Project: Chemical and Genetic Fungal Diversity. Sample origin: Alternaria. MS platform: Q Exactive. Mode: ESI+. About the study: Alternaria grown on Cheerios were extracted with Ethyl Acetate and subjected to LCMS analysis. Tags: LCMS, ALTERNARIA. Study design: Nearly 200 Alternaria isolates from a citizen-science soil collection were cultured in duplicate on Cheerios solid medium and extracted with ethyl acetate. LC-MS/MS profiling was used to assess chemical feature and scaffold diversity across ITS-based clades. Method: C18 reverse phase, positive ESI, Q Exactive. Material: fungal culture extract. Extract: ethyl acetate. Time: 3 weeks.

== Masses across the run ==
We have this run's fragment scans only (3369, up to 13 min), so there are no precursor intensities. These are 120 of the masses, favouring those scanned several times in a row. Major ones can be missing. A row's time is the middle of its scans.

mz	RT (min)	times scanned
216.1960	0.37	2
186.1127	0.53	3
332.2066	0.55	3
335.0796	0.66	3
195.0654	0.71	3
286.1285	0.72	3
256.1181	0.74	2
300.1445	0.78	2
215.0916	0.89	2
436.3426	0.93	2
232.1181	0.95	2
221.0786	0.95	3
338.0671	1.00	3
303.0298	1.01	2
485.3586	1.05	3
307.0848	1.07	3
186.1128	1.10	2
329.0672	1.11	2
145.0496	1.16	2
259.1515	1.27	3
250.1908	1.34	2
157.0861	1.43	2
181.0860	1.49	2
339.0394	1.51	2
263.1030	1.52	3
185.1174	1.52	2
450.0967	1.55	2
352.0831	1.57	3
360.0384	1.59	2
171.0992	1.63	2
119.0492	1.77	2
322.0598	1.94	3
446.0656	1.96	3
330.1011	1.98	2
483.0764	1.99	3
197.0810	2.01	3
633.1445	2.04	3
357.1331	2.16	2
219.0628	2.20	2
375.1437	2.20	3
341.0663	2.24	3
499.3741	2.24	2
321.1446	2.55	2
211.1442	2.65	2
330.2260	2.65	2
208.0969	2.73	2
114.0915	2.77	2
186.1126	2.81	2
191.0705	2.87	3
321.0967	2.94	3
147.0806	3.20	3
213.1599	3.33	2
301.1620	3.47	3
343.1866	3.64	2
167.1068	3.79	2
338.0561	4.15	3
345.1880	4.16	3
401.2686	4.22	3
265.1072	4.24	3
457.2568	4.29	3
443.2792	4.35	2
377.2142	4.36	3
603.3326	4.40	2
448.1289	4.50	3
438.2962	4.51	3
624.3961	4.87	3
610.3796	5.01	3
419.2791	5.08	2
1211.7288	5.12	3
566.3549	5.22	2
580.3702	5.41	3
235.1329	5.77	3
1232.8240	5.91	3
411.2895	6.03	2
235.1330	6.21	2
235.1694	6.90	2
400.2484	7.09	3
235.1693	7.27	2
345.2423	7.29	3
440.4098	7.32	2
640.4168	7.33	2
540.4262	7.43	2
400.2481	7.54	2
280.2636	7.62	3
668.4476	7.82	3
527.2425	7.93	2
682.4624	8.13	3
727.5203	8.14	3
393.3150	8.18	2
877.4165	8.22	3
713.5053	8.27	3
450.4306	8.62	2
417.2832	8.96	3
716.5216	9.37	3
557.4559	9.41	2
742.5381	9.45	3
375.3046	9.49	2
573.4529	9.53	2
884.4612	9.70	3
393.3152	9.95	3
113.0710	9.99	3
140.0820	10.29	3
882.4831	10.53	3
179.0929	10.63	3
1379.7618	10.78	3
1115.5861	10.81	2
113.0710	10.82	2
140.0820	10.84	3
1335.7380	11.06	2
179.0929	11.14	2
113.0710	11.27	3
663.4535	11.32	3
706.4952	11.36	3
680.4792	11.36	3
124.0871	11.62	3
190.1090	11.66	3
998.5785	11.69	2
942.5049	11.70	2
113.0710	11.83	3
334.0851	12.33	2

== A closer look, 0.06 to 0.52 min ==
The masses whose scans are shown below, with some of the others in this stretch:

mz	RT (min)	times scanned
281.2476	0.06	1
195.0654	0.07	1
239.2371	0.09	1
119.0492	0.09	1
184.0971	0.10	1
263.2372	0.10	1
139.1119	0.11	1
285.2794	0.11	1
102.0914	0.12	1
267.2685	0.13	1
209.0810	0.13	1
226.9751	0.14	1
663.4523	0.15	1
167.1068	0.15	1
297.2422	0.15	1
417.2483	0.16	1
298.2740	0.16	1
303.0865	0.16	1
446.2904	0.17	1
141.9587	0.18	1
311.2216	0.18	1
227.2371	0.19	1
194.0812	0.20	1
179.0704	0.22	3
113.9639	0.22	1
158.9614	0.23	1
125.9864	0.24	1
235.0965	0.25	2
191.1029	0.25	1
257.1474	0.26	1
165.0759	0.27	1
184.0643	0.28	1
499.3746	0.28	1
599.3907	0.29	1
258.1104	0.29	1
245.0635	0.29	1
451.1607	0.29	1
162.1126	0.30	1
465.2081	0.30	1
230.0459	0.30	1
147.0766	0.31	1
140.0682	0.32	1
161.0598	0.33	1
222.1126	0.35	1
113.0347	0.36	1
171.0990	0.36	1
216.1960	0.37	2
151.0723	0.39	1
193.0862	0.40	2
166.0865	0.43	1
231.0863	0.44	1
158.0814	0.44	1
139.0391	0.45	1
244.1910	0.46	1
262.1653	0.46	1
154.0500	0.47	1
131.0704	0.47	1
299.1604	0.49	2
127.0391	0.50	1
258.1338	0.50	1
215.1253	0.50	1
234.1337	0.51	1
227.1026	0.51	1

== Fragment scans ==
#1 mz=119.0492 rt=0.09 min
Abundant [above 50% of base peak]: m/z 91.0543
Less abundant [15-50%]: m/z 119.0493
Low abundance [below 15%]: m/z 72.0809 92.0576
The ion is C8H7O+. Estimated probability 0.99.
Annotated peaks:
m/z 91.0543 C7H7+ (CO lost)
m/z 119.0493 C8H7O+ precursor

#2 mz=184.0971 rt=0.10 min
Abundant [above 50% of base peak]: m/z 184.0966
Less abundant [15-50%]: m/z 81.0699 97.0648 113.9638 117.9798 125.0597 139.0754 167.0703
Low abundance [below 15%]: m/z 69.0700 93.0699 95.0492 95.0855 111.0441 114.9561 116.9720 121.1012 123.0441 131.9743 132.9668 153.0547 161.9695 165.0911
The ion is C9H14NO3+. Estimated probability 1.00.
Annotated peaks:
m/z 69.0700 C5H9+ (C4H5NO3 lost)
m/z 81.0699 C6H9+ (C3H5NO3 lost)
m/z 93.0699 C7H9+ (C2H5NO3 lost)
m/z 95.0492 C6H7O+ (C3H7NO2 lost)
m/z 95.0855 C7H11+ (C2H3NO3 lost)
m/z 97.0648 C6H9O+ (C3H5NO2 lost)
m/z 111.0441 C6H7O2+ (C3H7NO lost)
m/z 123.0441 C7H7O2+ (C2H7NO lost)
m/z 125.0597 C7H9O2+ (C2H5NO lost)
m/z 139.0754 C8H11O2+ (CH3NO lost)
m/z 153.0547 C8H9O3+ (CH5N lost)
m/z 167.0703 C9H11O3+ (NH3 lost)
m/z 184.0966 C9H14NO3+ precursor

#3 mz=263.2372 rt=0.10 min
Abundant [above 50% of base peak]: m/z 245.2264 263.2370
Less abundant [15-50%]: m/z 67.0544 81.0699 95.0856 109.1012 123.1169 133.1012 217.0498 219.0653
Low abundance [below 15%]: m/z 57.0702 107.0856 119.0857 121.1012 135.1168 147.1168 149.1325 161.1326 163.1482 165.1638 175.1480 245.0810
The ion is C18H31O+. Estimated probability 1.00.
Annotated peaks:
m/z 57.0702 C4H9+
m/z 67.0544 C5H7+ (C13H24O lost)
m/z 81.0699 C6H9+ (C12H22O lost)
m/z 95.0856 C7H11+ (C11H20O lost)
m/z 107.0856 C8H11+ (C10H20O lost)
m/z 109.1012 C8H13+ (C10H18O lost)
m/z 119.0857 C9H11+ (C9H20O lost)
m/z 121.1012 C9H13+ (C9H18O lost)
m/z 123.1169 C9H15+ (C9H16O lost)
m/z 133.1012 C10H13+ (C8H18O lost)
m/z 135.1168 C10H15+ (C8H16O lost)
m/z 147.1168 C11H15+ (C7H16O lost)
m/z 149.1325 C11H17+ (C7H14O lost)
m/z 161.1326 C12H17+ (C6H14O lost)
m/z 163.1482 C12H19+ (C6H12O lost)
m/z 165.1638 C12H21+ (C6H10O lost)
m/z 175.1480 C13H19+ (C5H12O lost)
m/z 245.2264 C18H29+ (H2O lost)
m/z 263.2370 C18H31O+ precursor

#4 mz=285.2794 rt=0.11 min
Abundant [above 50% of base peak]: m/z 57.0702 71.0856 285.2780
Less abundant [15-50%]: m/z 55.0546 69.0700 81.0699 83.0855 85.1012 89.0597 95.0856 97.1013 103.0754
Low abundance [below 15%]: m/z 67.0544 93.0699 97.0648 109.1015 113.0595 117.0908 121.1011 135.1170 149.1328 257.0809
Tentatively the lipid FA 16:0 ethyl ester (C18H36O2, [M+H]+). Estimated probability 0.52.
Annotated peaks:
m/z 55.0546 C4H7+
m/z 57.0702 C4H9+
m/z 67.0544 C5H7+
m/z 69.0700 C5H9+
m/z 71.0856 C5H11+
m/z 81.0699 C6H9+
m/z 83.0855 C6H11+
m/z 85.1012 C6H13+
m/z 93.0699 C7H9+
m/z 95.0856 C7H11+
m/z 97.0648 C6H9O+
m/z 97.1013 C7H13+ (C11H24O2 lost)
m/z 103.0754 C5H11O2+ (C13H26 lost)
m/z 109.1015 C8H13+
m/z 117.0908 C6H13O2+ (C12H24 lost)
m/z 121.1011 C9H13+
m/z 135.1170 C10H15+
m/z 149.1328 C11H17+
m/z 285.2780 C18H37O2+ precursor

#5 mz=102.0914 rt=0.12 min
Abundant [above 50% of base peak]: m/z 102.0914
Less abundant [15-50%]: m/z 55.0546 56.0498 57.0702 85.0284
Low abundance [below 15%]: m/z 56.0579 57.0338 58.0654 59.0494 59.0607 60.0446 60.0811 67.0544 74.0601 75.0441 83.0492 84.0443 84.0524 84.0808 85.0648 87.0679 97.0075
The ion is C5H12NO+. Estimated probability 1.00.
Annotated peaks:
m/z 55.0546 C4H7+ (CH5NO lost)
m/z 56.0498 C3H6N+ (C2H6O lost)
m/z 57.0338 C3H5O+ (C2H7N lost)
m/z 57.0702 C4H9+ (CH3NO lost)
m/z 58.0654 C3H8N+ (C2H4O lost)
m/z 59.0494 C3H7O+ (C2H5N lost)
m/z 60.0446 C2H6NO+ (C3H6 lost)
m/z 60.0811 C3H10N+ (C2H2O lost)
m/z 67.0544 C5H7+ (H2O + NH3 lost)
m/z 74.0601 C3H8NO+ (C2H4 lost)
m/z 84.0808 C5H10N+ (H2O lost)
m/z 85.0648 C5H9O+ (NH3 lost)
m/z 102.0914 C5H12NO+ precursor

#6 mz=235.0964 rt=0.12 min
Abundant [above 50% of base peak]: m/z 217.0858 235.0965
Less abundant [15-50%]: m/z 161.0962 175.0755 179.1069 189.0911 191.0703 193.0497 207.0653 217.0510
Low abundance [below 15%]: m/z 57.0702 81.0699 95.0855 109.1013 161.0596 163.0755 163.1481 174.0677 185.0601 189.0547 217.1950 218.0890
Ion C13H15O4+, likely [M+H]+ of C13H14O4; structure open. Estimated probability 0.81.
Annotated peaks:
m/z 57.0702 C4H9+ (C9H6O4 lost)
m/z 81.0699 C6H9+ (C7H6O4 lost)
m/z 95.0855 C7H11+ (C6H4O4 lost)
m/z 161.0596 C10H9O2+ (C3H6O2 lost)
m/z 161.0962 C11H13O+ (C2H2O3 lost)
m/z 163.0755 C10H11O2+ (C3H4O2 lost)
m/z 174.0677 C11H10O2+•
m/z 175.0755 C11H11O2+ (C2H4O2 lost)
m/z 179.1069 C11H15O2+ (C2O2 lost)
m/z 185.0601 C12H9O2+
m/z 189.0547 C11H9O3+ (C2H6O lost)
m/z 189.0911 C12H13O2+ (CH2O2 lost)
m/z 191.0703 C11H11O3+ (C2H4O lost)
m/z 193.0497 C10H9O4+ (C3H6 lost)
m/z 207.0653 C11H11O4+ (C2H4 lost)
m/z 217.0858 C13H13O3+ (H2O lost)
m/z 235.0965 C13H15O4+ precursor

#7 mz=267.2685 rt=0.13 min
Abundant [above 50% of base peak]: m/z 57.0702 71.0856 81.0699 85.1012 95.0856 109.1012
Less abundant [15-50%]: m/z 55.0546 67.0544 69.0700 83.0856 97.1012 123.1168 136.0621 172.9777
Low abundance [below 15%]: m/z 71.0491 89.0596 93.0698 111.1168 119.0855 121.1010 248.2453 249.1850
Comes out with scan 4, and the two masses fit one molecule, C18H36O2, as [M+H]+ there and [M+H-H2O]+ here. So this ion is probably C18H35O+.
Annotated peaks:
m/z 55.0546 C4H7+
m/z 57.0702 C4H9+
m/z 67.0544 C5H7+
m/z 69.0700 C5H9+ (C13H26O lost)
m/z 71.0491 C4H7O+ (C14H28 lost)
m/z 71.0856 C5H11+ (C13H24O lost)
m/z 81.0699 C6H9+ (C12H26O lost)
m/z 83.0856 C6H11+ (C12H24O lost)
m/z 85.1012 C6H13+ (C12H22O lost)
m/z 93.0698 C7H9+
m/z 95.0856 C7H11+ (C11H24O lost)
m/z 97.1012 C7H13+ (C11H22O lost)
m/z 109.1012 C8H13+ (C10H22O lost)
m/z 111.1168 C8H15+ (C10H20O lost)
m/z 121.1010 C9H13+
m/z 123.1168 C9H15+ (C9H20O lost)

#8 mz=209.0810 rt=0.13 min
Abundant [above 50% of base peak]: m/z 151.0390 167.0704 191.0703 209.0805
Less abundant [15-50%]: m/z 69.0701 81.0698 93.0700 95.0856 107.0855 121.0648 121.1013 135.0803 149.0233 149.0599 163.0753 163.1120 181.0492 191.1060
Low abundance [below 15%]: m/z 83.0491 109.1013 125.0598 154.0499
The ion is C11H13O4+. Estimated probability 1.00.
Annotated peaks:
m/z 69.0701 C5H9+ (C6H4O4 lost)
m/z 81.0698 C6H9+ (C5H4O4 lost)
m/z 83.0491 C5H7O+ (C6H6O3 lost)
m/z 93.0700 C7H9+ (C4H4O4 lost)
m/z 95.0856 C7H11+ (C4H2O4 lost)
m/z 107.0855 C8H11+ (C3H2O4 lost)
m/z 109.1013 C8H13+ (C3O4 lost)
m/z 121.0648 C8H9O+ (C3H4O3 lost)
m/z 121.1013 C9H13+ (C2O4 lost)
m/z 125.0598 C7H9O2+ (C4H4O2 lost)
m/z 135.0803 C9H11O+ (C2H2O3 lost)
m/z 149.0233 C8H5O3+ (C3H8O lost)
m/z 149.0599 C9H9O2+ (C2H4O2 lost)
m/z 151.0390 C8H7O3+ (C3H6O lost)
m/z 163.0753 C10H11O2+ (CH2O2 lost)
m/z 167.0704 C9H11O3+ (C2H2O lost)
m/z 181.0492 C9H9O4+ (C2H4 lost)
m/z 191.0703 C11H11O3+ (H2O lost)
m/z 209.0805 C11H13O4+ precursor

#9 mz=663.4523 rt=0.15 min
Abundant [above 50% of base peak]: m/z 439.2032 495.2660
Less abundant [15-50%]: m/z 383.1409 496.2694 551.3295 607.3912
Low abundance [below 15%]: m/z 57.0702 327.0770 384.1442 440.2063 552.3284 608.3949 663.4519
C42H63O4P, seen as [M+H]+. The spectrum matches Tris(2,4-di-tert-butylphenyl)phosphate, CC(C)(C)c1ccc(OP(=O)(Oc2ccc(C(C)(C)C)cc2C(C)(C)C)Oc2ccc(C(C)(C)C)cc2C(C)(C)C)c(C(C)(C)C)c1 (MSI level 2). A positional isomer or stereoisomer could give the same spectrum.
Annotated peaks:
m/z 383.1409 C22H24O4P+
m/z 439.2032 C26H32O4P+
m/z 495.2660 C30H40O4P+ (C12H24 lost)
m/z 551.3295 C34H48O4P+ (C8H16 lost)
m/z 607.3912 C38H56O4P+ (C4H8 lost)
m/z 663.4519 C42H64O4P+ precursor

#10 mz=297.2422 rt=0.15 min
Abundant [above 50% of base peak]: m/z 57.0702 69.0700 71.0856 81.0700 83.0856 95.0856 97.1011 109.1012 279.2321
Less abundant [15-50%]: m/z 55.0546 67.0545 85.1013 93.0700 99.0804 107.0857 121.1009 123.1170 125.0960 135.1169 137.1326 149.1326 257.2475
The ion is C18H33O3+. Estimated probability 1.00.
Annotated peaks:
m/z 55.0546 C4H7+
m/z 57.0702 C4H9+
m/z 67.0545 C5H7+
m/z 69.0700 C5H9+
m/z 71.0856 C5H11+
m/z 81.0700 C6H9+
m/z 83.0856 C6H11+
m/z 85.1013 C6H13+
m/z 93.0700 C7H9+
m/z 95.0856 C7H11+
m/z 97.1011 C7H13+
m/z 99.0804 C6H11O+ (C12H22O2 lost)
m/z 107.0857 C8H11+ (C10H22O3 lost)
m/z 109.1012 C8H13+ (C10H20O3 lost)
m/z 121.1009 C9H13+ (C9H20O3 lost)
m/z 123.1170 C9H15+ (C9H18O3 lost)
m/z 125.0960 C8H13O+ (C10H20O2 lost)
m/z 135.1169 C10H15+ (C8H18O3 lost)
m/z 137.1326 C10H17+ (C8H16O3 lost)
m/z 149.1326 C11H17+ (C7H16O3 lost)
m/z 279.2321 C18H31O2+ (H2O lost)

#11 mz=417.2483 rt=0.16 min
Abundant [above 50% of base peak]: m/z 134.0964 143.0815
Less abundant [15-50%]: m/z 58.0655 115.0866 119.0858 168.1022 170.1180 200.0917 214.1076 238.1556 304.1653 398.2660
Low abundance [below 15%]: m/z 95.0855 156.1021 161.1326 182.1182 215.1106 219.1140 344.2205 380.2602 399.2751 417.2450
Ion C22H33N4O4+, likely [M+H]+ of C22H32N4O4; structure open. Estimated probability 0.96.
Annotated peaks:
m/z 58.0655 C3H8N+
m/z 95.0855 C7H11+
m/z 115.0866 C5H11N2O+
m/z 119.0858 C9H11+
m/z 134.0964 C9H12N+
m/z 143.0815 C6H11N2O2+
m/z 156.1021 C8H14NO2+
m/z 161.1326 C12H17+
m/z 168.1022 C9H14NO2+
m/z 170.1180 C9H16NO2+
m/z 182.1182 C10H16NO2+
m/z 200.0917 C9H14NO4+
m/z 214.1076 C10H16NO4+
m/z 238.1556 C12H20N3O2+ (C10H13NO2 lost)
m/z 304.1653 C16H22N3O3+ (C6H11NO lost)
m/z 417.2450 C22H33N4O4+ precursor
Candidates for C22H32N4O4 [M+H]+, with the chance of each:
11% CC(C)CC1N=C(O)C(C)N(C)C(=O)CN=C(O)C(Cc2ccccc2)N(C)C1=O
89% not listed

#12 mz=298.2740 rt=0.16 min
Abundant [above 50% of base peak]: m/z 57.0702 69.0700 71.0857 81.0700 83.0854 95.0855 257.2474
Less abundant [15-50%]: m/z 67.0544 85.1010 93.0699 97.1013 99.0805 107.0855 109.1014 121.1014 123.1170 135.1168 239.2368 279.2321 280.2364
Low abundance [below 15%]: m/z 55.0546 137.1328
The ion is C18H36NO2+. Estimated probability 1.00.
Annotated peaks:
m/z 55.0546 C4H7+
m/z 57.0702 C4H9+
m/z 67.0544 C5H7+
m/z 69.0700 C5H9+
m/z 71.0857 C5H11+
m/z 81.0700 C6H9+
m/z 83.0854 C6H11+
m/z 85.1010 C6H13+
m/z 93.0699 C7H9+
m/z 95.0855 C7H11+
m/z 97.1013 C7H13+
m/z 99.0805 C6H11O+ (C12H25NO lost)
m/z 107.0855 C8H11+
m/z 109.1014 C8H13+ (C10H23NO2 lost)
m/z 121.1014 C9H13+
m/z 123.1170 C9H15+ (C9H21NO2 lost)
m/z 135.1168 C10H15+
m/z 137.1328 C10H17+ (C8H19NO2 lost)
m/z 239.2368 C16H31O+ (C2H5NO lost)
m/z 257.2474 C16H33O2+ (C2H3N lost)

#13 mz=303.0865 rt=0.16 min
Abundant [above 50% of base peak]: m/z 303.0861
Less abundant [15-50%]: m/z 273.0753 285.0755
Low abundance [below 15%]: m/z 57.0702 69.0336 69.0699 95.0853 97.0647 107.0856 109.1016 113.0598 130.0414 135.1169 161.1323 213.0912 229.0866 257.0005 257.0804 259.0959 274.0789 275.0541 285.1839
Ion C16H15O6+, likely [M+H]+ of C16H14O6; structure open. Estimated probability 0.91.
Annotated peaks:
m/z 57.0702 C4H9+
m/z 69.0336 C4H5O+
m/z 69.0699 C5H9+
m/z 97.0647 C6H9O+
m/z 107.0856 C8H11+ (C8H4O6 lost)
m/z 113.0598 C6H9O2+ (C10H6O4 lost)
m/z 130.0414 C9H6O+•
m/z 213.0912 C14H13O2+ (C2H2O4 lost)
m/z 229.0866 C14H13O3+ (C2H2O3 lost)
m/z 257.0804 C15H13O4+ (CH2O2 lost)
m/z 259.0959 C15H15O4+ (CO2 lost)
m/z 273.0753 C15H13O5+ (CH2O lost)
m/z 275.0541 C14H11O6+ (C2H4 lost)
m/z 285.0755 C16H13O5+ (H2O lost)
m/z 303.0861 C16H15O6+ precursor

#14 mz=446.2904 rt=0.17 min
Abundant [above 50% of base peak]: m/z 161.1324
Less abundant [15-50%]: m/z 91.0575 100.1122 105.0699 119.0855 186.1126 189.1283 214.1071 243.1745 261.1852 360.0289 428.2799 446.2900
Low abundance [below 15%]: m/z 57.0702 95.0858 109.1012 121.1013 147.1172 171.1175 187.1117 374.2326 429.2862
The ion is C26H40NO5+. Estimated probability 0.99.
Annotated peaks:
m/z 57.0702 C4H9+
m/z 95.0858 C7H11+
m/z 100.1122 C6H14N+
m/z 105.0699 C8H9+
m/z 109.1012 C8H13+
m/z 119.0855 C9H11+
m/z 121.1013 C9H13+
m/z 147.1172 C11H15+
m/z 161.1324 C12H17+
m/z 171.1175 C13H15+
m/z 186.1126 C9H16NO3+
m/z 187.1117 C13H15O+
m/z 189.1283 C13H17O+
m/z 214.1071 C10H16NO4+
m/z 243.1745 C17H23O+
m/z 261.1852 C17H25O2+ (C9H15NO3 lost)
m/z 374.2326 C22H32NO4+ (C4H8O lost)
m/z 428.2799 C26H38NO4+ (H2O lost)
m/z 446.2900 C26H40NO5+ precursor

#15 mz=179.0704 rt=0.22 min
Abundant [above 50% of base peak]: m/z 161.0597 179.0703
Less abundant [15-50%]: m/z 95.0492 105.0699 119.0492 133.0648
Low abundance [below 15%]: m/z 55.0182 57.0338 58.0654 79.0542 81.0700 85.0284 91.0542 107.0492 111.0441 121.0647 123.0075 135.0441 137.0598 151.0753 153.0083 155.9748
The ion is C10H11O3+. Estimated probability 1.00.
Annotated peaks:
m/z 55.0182 C3H3O+ (C7H8O2 lost)
m/z 57.0338 C3H5O+ (C7H6O2 lost)
m/z 79.0542 C6H7+ (C4H4O3 lost)
m/z 81.0700 C6H9+ (C4H2O3 lost)
m/z 85.0284 C4H5O2+ (C6H6O lost)
m/z 91.0542 C7H7+ (C3H4O3 lost)
m/z 95.0492 C6H7O+ (C4H4O2 lost)
m/z 105.0699 C8H9+ (C2H2O3 lost)
m/z 107.0492 C7H7O+ (C3H4O2 lost)
m/z 111.0441 C6H7O2+ (C4H4O lost)
m/z 119.0492 C8H7O+ (C2H4O2 lost)
m/z 121.0647 C8H9O+ (C2H2O2 lost)
m/z 133.0648 C9H9O+ (CH2O2 lost)
m/z 135.0441 C8H7O2+ (C2H4O lost)
m/z 137.0598 C8H9O2+ (C2H2O lost)
m/z 151.0753 C9H11O2+ (CO lost)
m/z 161.0597 C10H9O2+ (H2O lost)
m/z 179.0703 C10H11O3+ precursor

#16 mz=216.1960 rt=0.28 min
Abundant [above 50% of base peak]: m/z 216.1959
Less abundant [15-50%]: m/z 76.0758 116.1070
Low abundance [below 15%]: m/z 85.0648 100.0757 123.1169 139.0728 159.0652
Ion C12H26NO2+, likely [M+H]+ of C12H25NO2; structure open. Estimated probability 0.98.
Annotated peaks:
m/z 76.0758 C3H10NO+ (C9H16O lost)
m/z 85.0648 C5H9O+ (C7H17NO lost)
m/z 100.0757 C5H10NO+ (C7H16O lost)
m/z 116.1070 C6H14NO+ (C6H12O lost)
m/z 123.1169 C9H15+
m/z 216.1959 C12H26NO2+ precursor

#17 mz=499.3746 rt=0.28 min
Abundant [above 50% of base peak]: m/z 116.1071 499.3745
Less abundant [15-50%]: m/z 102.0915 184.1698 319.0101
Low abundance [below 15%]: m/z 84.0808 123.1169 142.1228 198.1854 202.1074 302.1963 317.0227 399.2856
Ion C27H51N2O6+, likely [M+H]+ of C27H50N2O6; structure open. Estimated probability 0.94.
Annotated peaks:
m/z 84.0808 C5H10N+
m/z 102.0915 C5H12NO+
m/z 116.1071 C6H14NO+
m/z 123.1169 C9H15+
m/z 142.1228 C8H16NO+
m/z 184.1698 C11H22NO+
m/z 198.1854 C12H24NO+
m/z 202.1074 C9H16NO4+
m/z 302.1963 C15H28NO5+ (C12H23NO lost)
m/z 399.2856 C21H39N2O5+ (C6H12O lost)
m/z 499.3745 C27H51N2O6+ precursor

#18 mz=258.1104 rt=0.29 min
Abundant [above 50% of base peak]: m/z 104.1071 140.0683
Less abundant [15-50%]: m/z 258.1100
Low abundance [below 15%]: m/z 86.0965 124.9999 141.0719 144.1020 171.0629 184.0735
The ion is C8H21NO6P+. Estimated probability 1.00.
Annotated peaks:
m/z 86.0965 C5H12N+ (C3H9O6P lost)
m/z 104.1071 C5H14NO+ (C3H7O5P lost)
m/z 124.9999 C2H6O4P+ (C6H15NO2 lost)
m/z 144.1020 C7H14NO2+
m/z 184.0735 C5H15NO4P+ (C3H6O2 lost)
m/z 258.1100 C8H21NO6P+ precursor

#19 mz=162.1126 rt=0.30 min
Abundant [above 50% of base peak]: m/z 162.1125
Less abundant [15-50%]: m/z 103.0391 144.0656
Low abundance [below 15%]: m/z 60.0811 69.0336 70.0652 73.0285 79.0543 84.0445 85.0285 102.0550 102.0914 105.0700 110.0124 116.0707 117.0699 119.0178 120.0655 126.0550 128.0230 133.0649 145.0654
The ion is C7H16NO3+. Estimated probability 0.98.
Annotated peaks:
m/z 60.0811 C3H10N+ (C4H6O3 lost)
m/z 69.0336 C4H5O+
m/z 70.0652 C4H8N+ (C3H8O3 lost)
m/z 73.0285 C3H5O2+ (C4H11NO lost)
m/z 79.0543 C6H7+
m/z 84.0445 C4H6NO+
m/z 85.0285 C4H5O2+
m/z 102.0550 C4H8NO2+ (C3H8O lost)
m/z 102.0914 C5H12NO+ (C2H4O2 lost)
m/z 103.0391 C4H7O3+ (C3H9N lost)
m/z 116.0707 C5H10NO2+ (C2H6O lost)
m/z 120.0655 C4H10NO3+ (C3H6 lost)
m/z 162.1125 C7H16NO3+ precursor

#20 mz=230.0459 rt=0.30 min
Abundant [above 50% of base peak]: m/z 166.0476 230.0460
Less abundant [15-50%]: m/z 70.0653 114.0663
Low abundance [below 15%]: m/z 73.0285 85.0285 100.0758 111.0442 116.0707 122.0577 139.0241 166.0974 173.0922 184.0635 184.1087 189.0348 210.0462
Ion C7H13NNaO4S+, likely [M+Na]+ of C7H13NO4S; structure open. Estimated probability 0.95.
Annotated peaks:
m/z 70.0653 C4H8N+ (C3H5NaO4S lost)
m/z 73.0285 C3H5O2+ (C4H8NNaO2S lost)
m/z 85.0285 C4H5O2+ (C3H8NNaO2S lost)
m/z 100.0758 C5H10NO+ (C2H3NaO3S lost)
m/z 111.0442 C6H7O2+
m/z 116.0707 C5H10NO2+ (C2H3NaO2S lost)
m/z 122.0577 C5H9NNaO+ (C2H4O3S lost)
m/z 166.0476 C6H9NNaO3+ (CH4OS lost)
m/z 230.0460 C7H13NNaO4S+ precursor
Candidates for C7H13NO4S [M+Na]+, with the chance of each:
29% N-Acetylmethionine sulfoxide, CC(=O)NC(CCS(C)=O)C(=O)O
71% not listed

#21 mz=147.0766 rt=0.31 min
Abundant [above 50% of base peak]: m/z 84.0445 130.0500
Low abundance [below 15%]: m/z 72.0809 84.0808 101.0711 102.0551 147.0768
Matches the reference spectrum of Glutamine. Formula C5H10N2O3, ion [M+H]+, structure N=C(O)CCC(N)C(=O)O.
Annotated peaks:
m/z 84.0445 C4H6NO+ (CH5NO2 lost)
m/z 101.0711 C4H9N2O+ (CH2O2 lost)
m/z 102.0551 C4H8NO2+ (CH3NO lost)
m/z 130.0500 C5H8NO3+ (NH3 lost)
m/z 147.0768 C5H11N2O3+ precursor

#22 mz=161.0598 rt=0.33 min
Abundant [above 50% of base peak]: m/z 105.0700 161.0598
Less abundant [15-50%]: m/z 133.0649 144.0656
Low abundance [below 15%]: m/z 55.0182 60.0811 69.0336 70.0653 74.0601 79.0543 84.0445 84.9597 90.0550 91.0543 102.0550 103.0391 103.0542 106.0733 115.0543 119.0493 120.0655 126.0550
The ion is C10H9O2+. Estimated probability 1.00.
Annotated peaks:
m/z 55.0182 C3H3O+ (C7H6O lost)
m/z 69.0336 C4H5O+ (C6H4O lost)
m/z 79.0543 C6H7+ (C4H2O2 lost)
m/z 91.0543 C7H7+ (C3H2O2 lost)
m/z 103.0542 C8H7+ (C2H2O2 lost)
m/z 105.0700 C8H9+ (C2O2 lost)
m/z 115.0543 C9H7+ (CH2O2 lost)
m/z 119.0493 C8H7O+ (C2H2O lost)
m/z 133.0649 C9H9O+ (CO lost)
m/z 161.0598 C10H9O2+ precursor

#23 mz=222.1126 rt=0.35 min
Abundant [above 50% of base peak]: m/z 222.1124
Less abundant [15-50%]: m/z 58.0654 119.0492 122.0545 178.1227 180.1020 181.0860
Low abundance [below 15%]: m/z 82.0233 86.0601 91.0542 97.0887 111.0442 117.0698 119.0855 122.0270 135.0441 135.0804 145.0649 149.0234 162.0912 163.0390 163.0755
The ion is C12H16NO3+. Estimated probability 1.00.
Annotated peaks:
m/z 91.0542 C7H7+ (C5H9NO3 lost)
m/z 111.0442 C6H7O2+ (C6H9NO lost)
m/z 117.0698 C9H9+ (C3H7NO3 lost)
m/z 119.0492 C8H7O+ (C4H9NO2 lost)
m/z 119.0855 C9H11+ (C3H5NO3 lost)
m/z 135.0441 C8H7O2+ (C4H9NO lost)
m/z 135.0804 C9H11O+ (C3H5NO2 lost)
m/z 145.0649 C10H9O+ (C2H7NO2 lost)
m/z 149.0234 C8H5O3+ (C4H11N lost)
m/z 162.0912 C10H12NO+ (C2H4O2 lost)
m/z 163.0390 C9H7O3+ (C3H9N lost)
m/z 163.0755 C10H11O2+ (C2H5NO lost)
m/z 178.1227 C11H16NO+ (CO2 lost)
m/z 180.1020 C10H14NO2+ (C2H2O lost)
m/z 181.0860 C10H13O3+ (C2H3N lost)
m/z 222.1124 C12H16NO3+ precursor

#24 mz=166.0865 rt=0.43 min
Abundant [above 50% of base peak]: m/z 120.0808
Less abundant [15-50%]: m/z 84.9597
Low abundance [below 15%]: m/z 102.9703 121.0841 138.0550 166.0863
The ion is C9H12NO2+. Estimated probability 1.00.
Annotated peaks:
m/z 120.0808 C8H10N+ (CH2O2 lost)
m/z 138.0550 C7H8NO2+ (C2H4 lost)
m/z 166.0863 C9H12NO2+ precursor

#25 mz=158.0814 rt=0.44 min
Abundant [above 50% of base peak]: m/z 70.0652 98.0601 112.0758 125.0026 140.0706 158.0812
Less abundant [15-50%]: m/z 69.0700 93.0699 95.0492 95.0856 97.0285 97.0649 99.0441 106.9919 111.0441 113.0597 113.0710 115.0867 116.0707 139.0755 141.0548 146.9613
Ion C7H12NO3+, likely [M+H]+ of C7H11NO3; structure open. Estimated probability 0.74.
Annotated peaks:
m/z 69.0700 C5H9+ (C2H3NO3 lost)
m/z 70.0652 C4H8N+ (C3H4O3 lost)
m/z 95.0492 C6H7O+ (CH5NO2 lost)
m/z 97.0285 C5H5O2+ (C2H7NO lost)
m/z 97.0649 C6H9O+ (CH3NO2 lost)
m/z 98.0601 C5H8NO+ (C2H4O2 lost)
m/z 99.0441 C5H7O2+ (C2H5NO lost)
m/z 111.0441 C6H7O2+ (CH5NO lost)
m/z 112.0758 C6H10NO+ (CH2O2 lost)
m/z 113.0597 C6H9O2+ (CH3NO lost)
m/z 116.0707 C5H10NO2+ (C2H2O lost)
m/z 140.0706 C7H10NO2+ (H2O lost)
m/z 141.0548 C7H9O3+ (NH3 lost)
m/z 158.0812 C7H12NO3+ precursor
Candidates for C7H11NO3 [M+H]+, with the chance of each:
6% N-acetylproline, CC(=O)N1CCCC1C(=O)O
4% 2-acetamidopent-2-enoic acid, CCC=C(NC(C)=O)C(=O)O
90% not listed

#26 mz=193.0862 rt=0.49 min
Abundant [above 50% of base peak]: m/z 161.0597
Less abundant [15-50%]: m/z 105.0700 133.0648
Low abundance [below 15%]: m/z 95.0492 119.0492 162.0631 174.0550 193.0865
The ion is C11H13O3+. Estimated probability 1.00.
Annotated peaks:
m/z 95.0492 C6H7O+ (C5H6O2 lost)
m/z 105.0700 C8H9+ (C3H4O3 lost)
m/z 119.0492 C8H7O+ (C3H6O2 lost)
m/z 133.0648 C9H9O+ (C2H4O2 lost)
m/z 161.0597 C10H9O2+ (CH4O lost)
m/z 193.0865 C11H13O3+ precursor

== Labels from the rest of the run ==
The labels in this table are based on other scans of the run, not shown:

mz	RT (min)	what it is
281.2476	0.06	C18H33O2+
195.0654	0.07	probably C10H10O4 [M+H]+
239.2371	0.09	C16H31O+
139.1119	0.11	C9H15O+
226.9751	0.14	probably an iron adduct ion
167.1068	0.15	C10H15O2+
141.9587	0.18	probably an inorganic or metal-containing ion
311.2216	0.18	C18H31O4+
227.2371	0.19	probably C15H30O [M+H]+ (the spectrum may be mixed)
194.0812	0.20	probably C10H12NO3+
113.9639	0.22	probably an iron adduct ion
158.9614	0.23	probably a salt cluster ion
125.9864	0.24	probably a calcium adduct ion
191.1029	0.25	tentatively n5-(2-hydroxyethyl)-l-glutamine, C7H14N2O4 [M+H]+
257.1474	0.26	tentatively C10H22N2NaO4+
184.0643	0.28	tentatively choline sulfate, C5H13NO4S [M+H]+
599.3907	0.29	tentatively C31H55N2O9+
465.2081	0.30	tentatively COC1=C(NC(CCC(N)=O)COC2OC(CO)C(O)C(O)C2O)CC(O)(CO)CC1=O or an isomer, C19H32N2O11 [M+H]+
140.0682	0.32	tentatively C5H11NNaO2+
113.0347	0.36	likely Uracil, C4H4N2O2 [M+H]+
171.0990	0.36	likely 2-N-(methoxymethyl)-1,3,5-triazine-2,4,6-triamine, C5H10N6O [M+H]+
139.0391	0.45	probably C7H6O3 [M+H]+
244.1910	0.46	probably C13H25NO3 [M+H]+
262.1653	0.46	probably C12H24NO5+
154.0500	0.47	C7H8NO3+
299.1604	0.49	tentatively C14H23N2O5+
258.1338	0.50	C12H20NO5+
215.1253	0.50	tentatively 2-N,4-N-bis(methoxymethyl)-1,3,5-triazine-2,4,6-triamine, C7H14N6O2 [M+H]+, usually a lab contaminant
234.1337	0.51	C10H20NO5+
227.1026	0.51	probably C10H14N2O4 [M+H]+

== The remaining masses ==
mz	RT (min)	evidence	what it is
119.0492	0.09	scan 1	C8H7O+
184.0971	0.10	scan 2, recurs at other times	C9H14NO3+ (perhaps background, or a peak's tail)
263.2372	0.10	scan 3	C18H31O+
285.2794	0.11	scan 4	tentatively FA 16:0 ethyl ester, C18H36O2 [M+H]+
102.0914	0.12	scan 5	C5H12NO+
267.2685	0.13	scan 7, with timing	probably [M+H-H2O]+ of the molecule that gives 285.2794 (tentatively FA 16:0 ethyl ester)
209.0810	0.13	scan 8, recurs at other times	C11H13O4+ (perhaps background, or a peak's tail)
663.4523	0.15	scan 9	putatively Tris(2,4-di-tert-butylphenyl)phosphate, C42H63O4P [M+H]+, usually a lab contaminant
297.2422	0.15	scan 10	C18H33O3+
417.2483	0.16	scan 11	probably C22H32N4O4 [M+H]+
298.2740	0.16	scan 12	C18H36NO2+
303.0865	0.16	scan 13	probably C16H14O6 [M+H]+
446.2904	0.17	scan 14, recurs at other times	C26H40NO5+ (perhaps background, or a peak's tail)
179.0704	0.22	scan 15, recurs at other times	C10H11O3+ (perhaps background, or a peak's tail)
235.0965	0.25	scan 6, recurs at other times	probably C13H14O4 [M+H]+ (perhaps background, or a peak's tail)
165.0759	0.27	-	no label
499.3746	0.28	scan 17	probably C27H50N2O6 [M+H]+
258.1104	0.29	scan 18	C8H21NO6P+
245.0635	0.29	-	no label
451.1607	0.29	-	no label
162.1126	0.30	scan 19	C7H16NO3+
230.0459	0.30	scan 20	probably C7H13NO4S [M+Na]+
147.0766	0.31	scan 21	putatively Glutamine, C5H10N2O3 [M+H]+
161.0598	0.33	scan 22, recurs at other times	C10H9O2+ (perhaps background, or a peak's tail)
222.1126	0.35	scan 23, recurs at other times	C12H16NO3+ (perhaps background, or a peak's tail)
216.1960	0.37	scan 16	probably C12H25NO2 [M+H]+
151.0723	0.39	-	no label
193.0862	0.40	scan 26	C11H13O3+
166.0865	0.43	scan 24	C9H12NO2+
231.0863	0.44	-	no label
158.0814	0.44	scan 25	probably C7H11NO3 [M+H]+
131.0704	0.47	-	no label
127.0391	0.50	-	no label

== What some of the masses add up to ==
- At 0.11 min, 2 masses probably come from one molecule, tentatively FA 16:0 ethyl ester (C18H36O2): 285.2794 [M+H]+ and 267.2685 [M+H-H2O]+.